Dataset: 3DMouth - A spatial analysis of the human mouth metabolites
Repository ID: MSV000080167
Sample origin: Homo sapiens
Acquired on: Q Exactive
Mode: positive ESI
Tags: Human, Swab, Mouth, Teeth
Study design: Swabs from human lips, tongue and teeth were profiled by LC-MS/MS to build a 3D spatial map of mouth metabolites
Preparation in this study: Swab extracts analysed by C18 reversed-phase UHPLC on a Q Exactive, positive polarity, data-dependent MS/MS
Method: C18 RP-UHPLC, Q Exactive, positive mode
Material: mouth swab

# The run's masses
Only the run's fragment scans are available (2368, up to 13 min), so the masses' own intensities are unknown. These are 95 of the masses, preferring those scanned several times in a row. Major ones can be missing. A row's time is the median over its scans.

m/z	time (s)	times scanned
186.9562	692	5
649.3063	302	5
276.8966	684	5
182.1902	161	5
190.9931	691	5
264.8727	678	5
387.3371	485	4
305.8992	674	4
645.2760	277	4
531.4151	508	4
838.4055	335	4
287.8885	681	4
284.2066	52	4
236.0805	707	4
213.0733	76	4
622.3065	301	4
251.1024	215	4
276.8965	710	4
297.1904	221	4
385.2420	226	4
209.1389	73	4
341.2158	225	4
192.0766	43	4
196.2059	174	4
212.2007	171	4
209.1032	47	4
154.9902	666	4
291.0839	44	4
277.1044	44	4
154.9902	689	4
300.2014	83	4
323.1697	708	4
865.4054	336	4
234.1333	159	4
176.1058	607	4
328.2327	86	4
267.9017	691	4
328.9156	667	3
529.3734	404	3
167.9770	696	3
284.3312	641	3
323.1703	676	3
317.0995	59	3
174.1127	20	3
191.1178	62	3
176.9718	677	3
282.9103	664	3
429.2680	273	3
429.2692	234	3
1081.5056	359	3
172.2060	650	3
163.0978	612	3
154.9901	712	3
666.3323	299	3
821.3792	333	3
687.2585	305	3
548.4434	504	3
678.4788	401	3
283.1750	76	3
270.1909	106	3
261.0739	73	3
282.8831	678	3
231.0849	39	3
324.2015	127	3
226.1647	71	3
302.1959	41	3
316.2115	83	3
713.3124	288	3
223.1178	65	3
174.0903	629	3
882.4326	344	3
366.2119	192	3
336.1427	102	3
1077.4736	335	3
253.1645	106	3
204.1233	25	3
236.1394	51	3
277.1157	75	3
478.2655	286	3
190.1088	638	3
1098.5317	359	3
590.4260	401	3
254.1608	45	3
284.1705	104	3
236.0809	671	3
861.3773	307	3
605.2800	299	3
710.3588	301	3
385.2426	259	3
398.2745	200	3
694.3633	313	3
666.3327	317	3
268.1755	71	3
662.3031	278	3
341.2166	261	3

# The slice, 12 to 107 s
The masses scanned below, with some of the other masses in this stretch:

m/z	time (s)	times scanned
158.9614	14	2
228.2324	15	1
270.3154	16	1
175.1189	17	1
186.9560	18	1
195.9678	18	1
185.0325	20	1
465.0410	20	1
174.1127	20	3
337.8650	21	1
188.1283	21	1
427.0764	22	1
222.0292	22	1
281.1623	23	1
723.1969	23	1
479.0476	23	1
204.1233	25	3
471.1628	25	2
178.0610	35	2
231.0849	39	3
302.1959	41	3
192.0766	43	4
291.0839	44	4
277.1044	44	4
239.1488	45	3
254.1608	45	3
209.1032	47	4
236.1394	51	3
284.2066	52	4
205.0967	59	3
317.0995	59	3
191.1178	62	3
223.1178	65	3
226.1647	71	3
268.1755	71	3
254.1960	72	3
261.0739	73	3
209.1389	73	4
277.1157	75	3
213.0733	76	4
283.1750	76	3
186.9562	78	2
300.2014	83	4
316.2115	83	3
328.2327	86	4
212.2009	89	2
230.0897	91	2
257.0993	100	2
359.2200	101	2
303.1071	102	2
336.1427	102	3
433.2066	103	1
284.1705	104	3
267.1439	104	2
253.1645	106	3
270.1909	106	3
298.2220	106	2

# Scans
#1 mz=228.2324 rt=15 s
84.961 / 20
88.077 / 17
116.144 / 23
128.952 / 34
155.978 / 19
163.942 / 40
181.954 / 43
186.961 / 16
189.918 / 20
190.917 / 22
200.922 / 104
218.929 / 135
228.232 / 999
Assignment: Tentative composition C14H30NO+. This scan alone may not settle the call.

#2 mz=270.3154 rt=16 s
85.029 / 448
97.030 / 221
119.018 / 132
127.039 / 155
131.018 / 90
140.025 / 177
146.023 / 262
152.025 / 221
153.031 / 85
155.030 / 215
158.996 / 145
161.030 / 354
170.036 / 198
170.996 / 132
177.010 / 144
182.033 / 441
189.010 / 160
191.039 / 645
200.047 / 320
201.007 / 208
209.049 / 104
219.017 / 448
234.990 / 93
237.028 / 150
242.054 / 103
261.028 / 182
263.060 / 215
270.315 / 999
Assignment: Tentative composition C18H40N+. This scan alone may not settle the call. Much of the strong signal is not assigned to this ion.

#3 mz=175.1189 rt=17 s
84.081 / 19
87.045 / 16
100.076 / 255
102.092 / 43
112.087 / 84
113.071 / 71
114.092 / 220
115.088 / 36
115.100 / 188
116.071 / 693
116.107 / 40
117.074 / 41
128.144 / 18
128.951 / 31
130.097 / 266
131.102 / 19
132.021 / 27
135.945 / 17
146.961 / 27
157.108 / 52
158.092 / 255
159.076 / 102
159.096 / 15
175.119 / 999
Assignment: Tentatively Arginine, NC(N)=NCCCC(N)C(=O)O (C6H14N4O2, [M+H]+).
Possible structures for C6H14N4O2 [M+H]+ (probability):
  Arginine, NC(N)=NCCCC(N)C(=O)O 0.63
  not listed 0.37
Peak formulas, by exact mass:
  175.119 precursor
  158.092 C6H12N3O2+
  157.108 C6H13N4O+
  130.097 C5H12N3O+
  116.071 C5H10NO2+
  113.071 C5H9N2O+
  112.087 C5H10N3+
  102.092 C5H12NO+
  100.076 C5H10NO+

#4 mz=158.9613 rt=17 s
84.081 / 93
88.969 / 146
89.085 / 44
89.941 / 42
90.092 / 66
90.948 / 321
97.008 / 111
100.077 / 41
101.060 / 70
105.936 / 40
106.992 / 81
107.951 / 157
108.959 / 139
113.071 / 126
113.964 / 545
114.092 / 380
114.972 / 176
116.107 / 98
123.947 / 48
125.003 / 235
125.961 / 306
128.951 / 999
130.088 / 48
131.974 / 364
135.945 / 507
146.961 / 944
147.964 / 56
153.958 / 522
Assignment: Reads as salt cluster ion.

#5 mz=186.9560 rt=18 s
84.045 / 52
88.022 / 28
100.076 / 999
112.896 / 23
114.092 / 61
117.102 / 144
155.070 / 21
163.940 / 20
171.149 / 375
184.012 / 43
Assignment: Reads as inorganic or metal-containing ion. This scan alone may not settle the call.

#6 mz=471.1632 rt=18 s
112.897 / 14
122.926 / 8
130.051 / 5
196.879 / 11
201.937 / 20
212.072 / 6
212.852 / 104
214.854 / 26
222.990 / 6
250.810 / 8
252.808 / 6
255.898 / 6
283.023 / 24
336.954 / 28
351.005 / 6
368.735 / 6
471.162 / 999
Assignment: Tentative composition C20H32KO10+. Another ion of the same compound would help confirm this.

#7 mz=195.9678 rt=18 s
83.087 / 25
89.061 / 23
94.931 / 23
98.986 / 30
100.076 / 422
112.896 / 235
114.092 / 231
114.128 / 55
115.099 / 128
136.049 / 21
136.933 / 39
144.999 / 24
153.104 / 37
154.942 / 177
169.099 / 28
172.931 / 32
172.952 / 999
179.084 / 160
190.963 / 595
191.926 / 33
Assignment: Reads as inorganic or metal-containing ion.

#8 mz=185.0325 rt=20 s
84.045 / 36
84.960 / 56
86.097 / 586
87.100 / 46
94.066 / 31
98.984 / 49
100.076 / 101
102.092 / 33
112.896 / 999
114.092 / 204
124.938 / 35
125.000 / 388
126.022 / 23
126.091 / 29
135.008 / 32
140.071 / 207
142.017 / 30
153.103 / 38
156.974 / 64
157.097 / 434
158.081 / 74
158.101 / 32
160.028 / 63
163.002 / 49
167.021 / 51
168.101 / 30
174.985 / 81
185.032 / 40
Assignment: Not annotated.

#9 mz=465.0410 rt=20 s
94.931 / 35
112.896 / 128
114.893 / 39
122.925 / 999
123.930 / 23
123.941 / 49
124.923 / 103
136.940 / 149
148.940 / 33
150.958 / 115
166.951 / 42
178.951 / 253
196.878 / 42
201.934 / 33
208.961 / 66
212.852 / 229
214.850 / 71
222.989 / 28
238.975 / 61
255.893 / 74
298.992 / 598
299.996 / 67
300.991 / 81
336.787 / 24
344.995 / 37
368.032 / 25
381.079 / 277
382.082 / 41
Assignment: Reads as inorganic or metal-containing ion.

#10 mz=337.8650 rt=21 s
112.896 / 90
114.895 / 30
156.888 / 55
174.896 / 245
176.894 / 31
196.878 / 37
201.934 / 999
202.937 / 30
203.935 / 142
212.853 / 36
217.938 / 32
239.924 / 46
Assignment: Reads as inorganic or metal-containing ion.

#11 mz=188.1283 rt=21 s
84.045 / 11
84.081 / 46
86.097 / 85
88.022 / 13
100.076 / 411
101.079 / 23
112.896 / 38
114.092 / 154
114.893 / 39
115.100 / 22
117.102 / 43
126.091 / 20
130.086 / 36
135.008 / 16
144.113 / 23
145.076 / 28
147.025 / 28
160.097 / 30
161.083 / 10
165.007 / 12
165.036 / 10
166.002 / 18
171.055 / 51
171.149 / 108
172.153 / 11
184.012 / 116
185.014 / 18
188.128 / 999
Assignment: Tentative composition C9H18NO3+.
Peak formulas, by exact mass:
  188.128 precursor
  160.097 C7H14NO3+
  130.086 C6H12NO2+
  126.091 C7H12NO+
  114.092 C6H12NO+
  100.076 C5H10NO+
  86.097 C5H12N+
  84.081 C5H10N+

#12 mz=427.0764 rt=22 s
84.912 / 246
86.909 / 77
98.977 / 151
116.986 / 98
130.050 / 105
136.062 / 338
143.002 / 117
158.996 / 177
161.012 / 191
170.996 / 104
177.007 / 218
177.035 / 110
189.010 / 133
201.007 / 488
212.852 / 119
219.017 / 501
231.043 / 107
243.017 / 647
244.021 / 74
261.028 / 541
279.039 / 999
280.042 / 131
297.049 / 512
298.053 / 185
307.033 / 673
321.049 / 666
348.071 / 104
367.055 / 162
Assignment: Mass differences fit C2H4O2 to 367.055. Fragments with one fitting formula: 130.050 C5H8NO3+.

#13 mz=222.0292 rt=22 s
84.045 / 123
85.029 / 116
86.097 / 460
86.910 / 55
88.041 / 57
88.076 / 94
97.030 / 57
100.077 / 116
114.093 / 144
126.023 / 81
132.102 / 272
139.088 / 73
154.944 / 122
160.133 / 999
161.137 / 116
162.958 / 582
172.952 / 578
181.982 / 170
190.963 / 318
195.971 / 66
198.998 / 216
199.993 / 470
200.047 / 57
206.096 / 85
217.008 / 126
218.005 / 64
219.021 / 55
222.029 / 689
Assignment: Composition C5H14KNO4P+; not identified further. Another ion of the same compound would help confirm this. Much of the strong signal is not assigned to this ion.

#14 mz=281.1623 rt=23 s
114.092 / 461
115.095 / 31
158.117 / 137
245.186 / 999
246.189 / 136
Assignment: Mass differences fit HCl to 245.186. Fragments with one fitting formula: 114.092 C6H12NO+.

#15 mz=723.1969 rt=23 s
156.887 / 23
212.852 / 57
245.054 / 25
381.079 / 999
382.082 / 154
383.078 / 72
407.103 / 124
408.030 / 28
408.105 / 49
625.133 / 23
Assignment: Tentative formulas, best first: C23H40N4O20P+, score 0.15.

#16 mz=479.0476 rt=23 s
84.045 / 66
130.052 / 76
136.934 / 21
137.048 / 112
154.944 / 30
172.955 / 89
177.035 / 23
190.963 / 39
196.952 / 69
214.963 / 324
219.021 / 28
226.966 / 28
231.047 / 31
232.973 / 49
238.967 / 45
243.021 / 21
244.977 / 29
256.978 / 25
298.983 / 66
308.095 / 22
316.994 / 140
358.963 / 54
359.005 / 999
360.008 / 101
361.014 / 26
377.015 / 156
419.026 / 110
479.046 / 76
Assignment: Reads as inorganic or metal-containing ion. This scan alone may not settle the call.

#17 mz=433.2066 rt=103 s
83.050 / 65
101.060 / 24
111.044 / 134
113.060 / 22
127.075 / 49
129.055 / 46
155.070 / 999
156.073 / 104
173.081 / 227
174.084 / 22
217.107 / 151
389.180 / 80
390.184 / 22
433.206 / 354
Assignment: Tentatively 1,4,7,14,17,20-hexaoxacyclohexacosane-8,13,21,26-tetrone, O=C1CCCCC(=O)OCCOCCOC(=O)CCCCC(=O)OCCOCCO1 (C20H32O10, [M+H]+).
Possible structures for C20H32O10 [M+H]+ (probability):
  1,4,7,14,17,20-hexaoxacyclohexacosane-8,13,21,26-tetrone, O=C1CCCCC(=O)OCCOCCOC(=O)CCCCC(=O)OCCOCCO1 0.67
  not listed 0.33
Peak formulas, by exact mass:
  433.206 precursor
  389.180 C18H29O9+
  217.107 C10H17O5+
  173.081 C8H13O4+
  129.055 C6H9O3+
  127.075 C7H11O2+
  111.044 C6H7O2+
  83.050 C5H7O+

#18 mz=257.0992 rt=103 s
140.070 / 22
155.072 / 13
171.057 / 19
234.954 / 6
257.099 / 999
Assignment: Composition C10H18NaO6+; not identified further. Another ion of the same compound would help confirm this.

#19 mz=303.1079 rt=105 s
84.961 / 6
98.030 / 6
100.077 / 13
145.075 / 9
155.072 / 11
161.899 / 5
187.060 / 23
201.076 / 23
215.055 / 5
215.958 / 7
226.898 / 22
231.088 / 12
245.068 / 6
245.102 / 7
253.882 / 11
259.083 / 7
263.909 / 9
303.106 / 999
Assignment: Tentative composition C12H16N4NaO4+. This scan alone may not settle the call.
Peak formulas, by exact mass:
  303.106 precursor
  245.102 C10H14N4NaO2+
  231.088 C11H11N4O2+
  201.076 C8H10N4NaO+
  187.060 C7H8N4NaO+
  100.077 C5H10NO+

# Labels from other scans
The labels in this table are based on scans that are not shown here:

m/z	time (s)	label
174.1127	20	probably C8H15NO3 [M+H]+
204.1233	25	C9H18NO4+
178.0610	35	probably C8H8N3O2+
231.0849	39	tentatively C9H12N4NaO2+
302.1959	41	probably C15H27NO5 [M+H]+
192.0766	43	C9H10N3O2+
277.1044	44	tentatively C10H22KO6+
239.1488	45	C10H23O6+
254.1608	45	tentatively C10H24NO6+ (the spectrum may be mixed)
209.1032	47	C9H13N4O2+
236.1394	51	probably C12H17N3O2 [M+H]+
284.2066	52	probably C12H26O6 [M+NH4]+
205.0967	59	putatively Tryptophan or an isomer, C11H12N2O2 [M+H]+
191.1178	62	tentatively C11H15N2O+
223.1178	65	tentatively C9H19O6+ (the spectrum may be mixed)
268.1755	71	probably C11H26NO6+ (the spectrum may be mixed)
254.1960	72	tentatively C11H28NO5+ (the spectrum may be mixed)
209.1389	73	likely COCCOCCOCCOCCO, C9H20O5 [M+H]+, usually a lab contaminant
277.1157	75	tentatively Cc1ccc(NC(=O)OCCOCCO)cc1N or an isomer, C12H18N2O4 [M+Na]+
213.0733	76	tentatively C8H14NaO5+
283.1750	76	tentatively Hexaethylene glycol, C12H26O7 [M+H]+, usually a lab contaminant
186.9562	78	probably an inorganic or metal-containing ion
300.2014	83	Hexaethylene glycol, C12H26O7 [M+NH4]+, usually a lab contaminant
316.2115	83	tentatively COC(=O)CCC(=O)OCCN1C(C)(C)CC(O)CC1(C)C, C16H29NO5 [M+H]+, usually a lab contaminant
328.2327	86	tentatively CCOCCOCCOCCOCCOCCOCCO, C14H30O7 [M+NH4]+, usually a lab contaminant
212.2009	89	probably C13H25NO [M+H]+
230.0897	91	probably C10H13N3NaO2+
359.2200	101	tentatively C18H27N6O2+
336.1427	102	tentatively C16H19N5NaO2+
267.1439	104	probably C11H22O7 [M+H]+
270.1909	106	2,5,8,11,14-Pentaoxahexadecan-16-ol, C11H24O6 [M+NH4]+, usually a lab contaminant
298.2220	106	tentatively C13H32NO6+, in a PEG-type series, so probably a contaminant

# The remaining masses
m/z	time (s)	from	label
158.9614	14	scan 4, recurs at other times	probably a salt cluster ion (perhaps background, or a peak's tail)
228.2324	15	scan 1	tentatively C14H30NO+
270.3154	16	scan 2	tentatively C18H40N+ (the spectrum may be mixed)
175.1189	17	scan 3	tentatively Arginine, C6H14N4O2 [M+H]+
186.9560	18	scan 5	probably an inorganic or metal-containing ion
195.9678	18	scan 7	probably an inorganic or metal-containing ion
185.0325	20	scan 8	unlabelled
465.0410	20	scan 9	probably an inorganic or metal-containing ion
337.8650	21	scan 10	probably an inorganic or metal-containing ion
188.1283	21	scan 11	tentatively C9H18NO3+
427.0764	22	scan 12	unlabelled
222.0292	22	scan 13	probably C5H14KNO4P+ (the spectrum may be mixed)
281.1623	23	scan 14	unlabelled
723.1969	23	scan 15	unlabelled
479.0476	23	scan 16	probably an inorganic or metal-containing ion
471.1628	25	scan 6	tentatively C20H32KO10+
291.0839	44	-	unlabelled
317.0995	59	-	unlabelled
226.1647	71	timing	probably [M+NH4]+ of the molecule that gives 209.1389 (likely COCCOCCOCCOCCO), usually a lab contaminant
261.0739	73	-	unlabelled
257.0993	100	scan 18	probably C10H18NaO6+
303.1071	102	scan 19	tentatively C12H16N4NaO4+
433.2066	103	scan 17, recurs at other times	tentatively 1,4,7,14,17,20-hexaoxacyclohexacosane-8,13,21,26-tetrone, C20H32O10 [M+H]+, usually a lab contaminant (perhaps background, or a peak's tail)
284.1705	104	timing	probably [M+NH4]+ of the molecule that gives 267.1439 (C11H22O7)
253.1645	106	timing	probably [M+H]+ of the molecule that gives 270.1909 (2,5,8,11,14-Pentaoxahexadecan-16-ol), usually a lab contaminant

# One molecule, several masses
- At 73 s, 2 masses probably come from one molecule, likely COCCOCCOCCOCCO (C9H20O5), usually a lab contaminant: 209.1389 [M+H]+ and 226.1647 [M+NH4]+.
- At 104 s, 2 masses probably come from one molecule, C11H22O7: 267.1439 [M+H]+ and 284.1705 [M+NH4]+.
- At 106 s, 2 masses probably come from one molecule, 2,5,8,11,14-Pentaoxahexadecan-16-ol (C11H24O6), usually a lab contaminant: 270.1909 [M+NH4]+ and 253.1645 [M+H]+.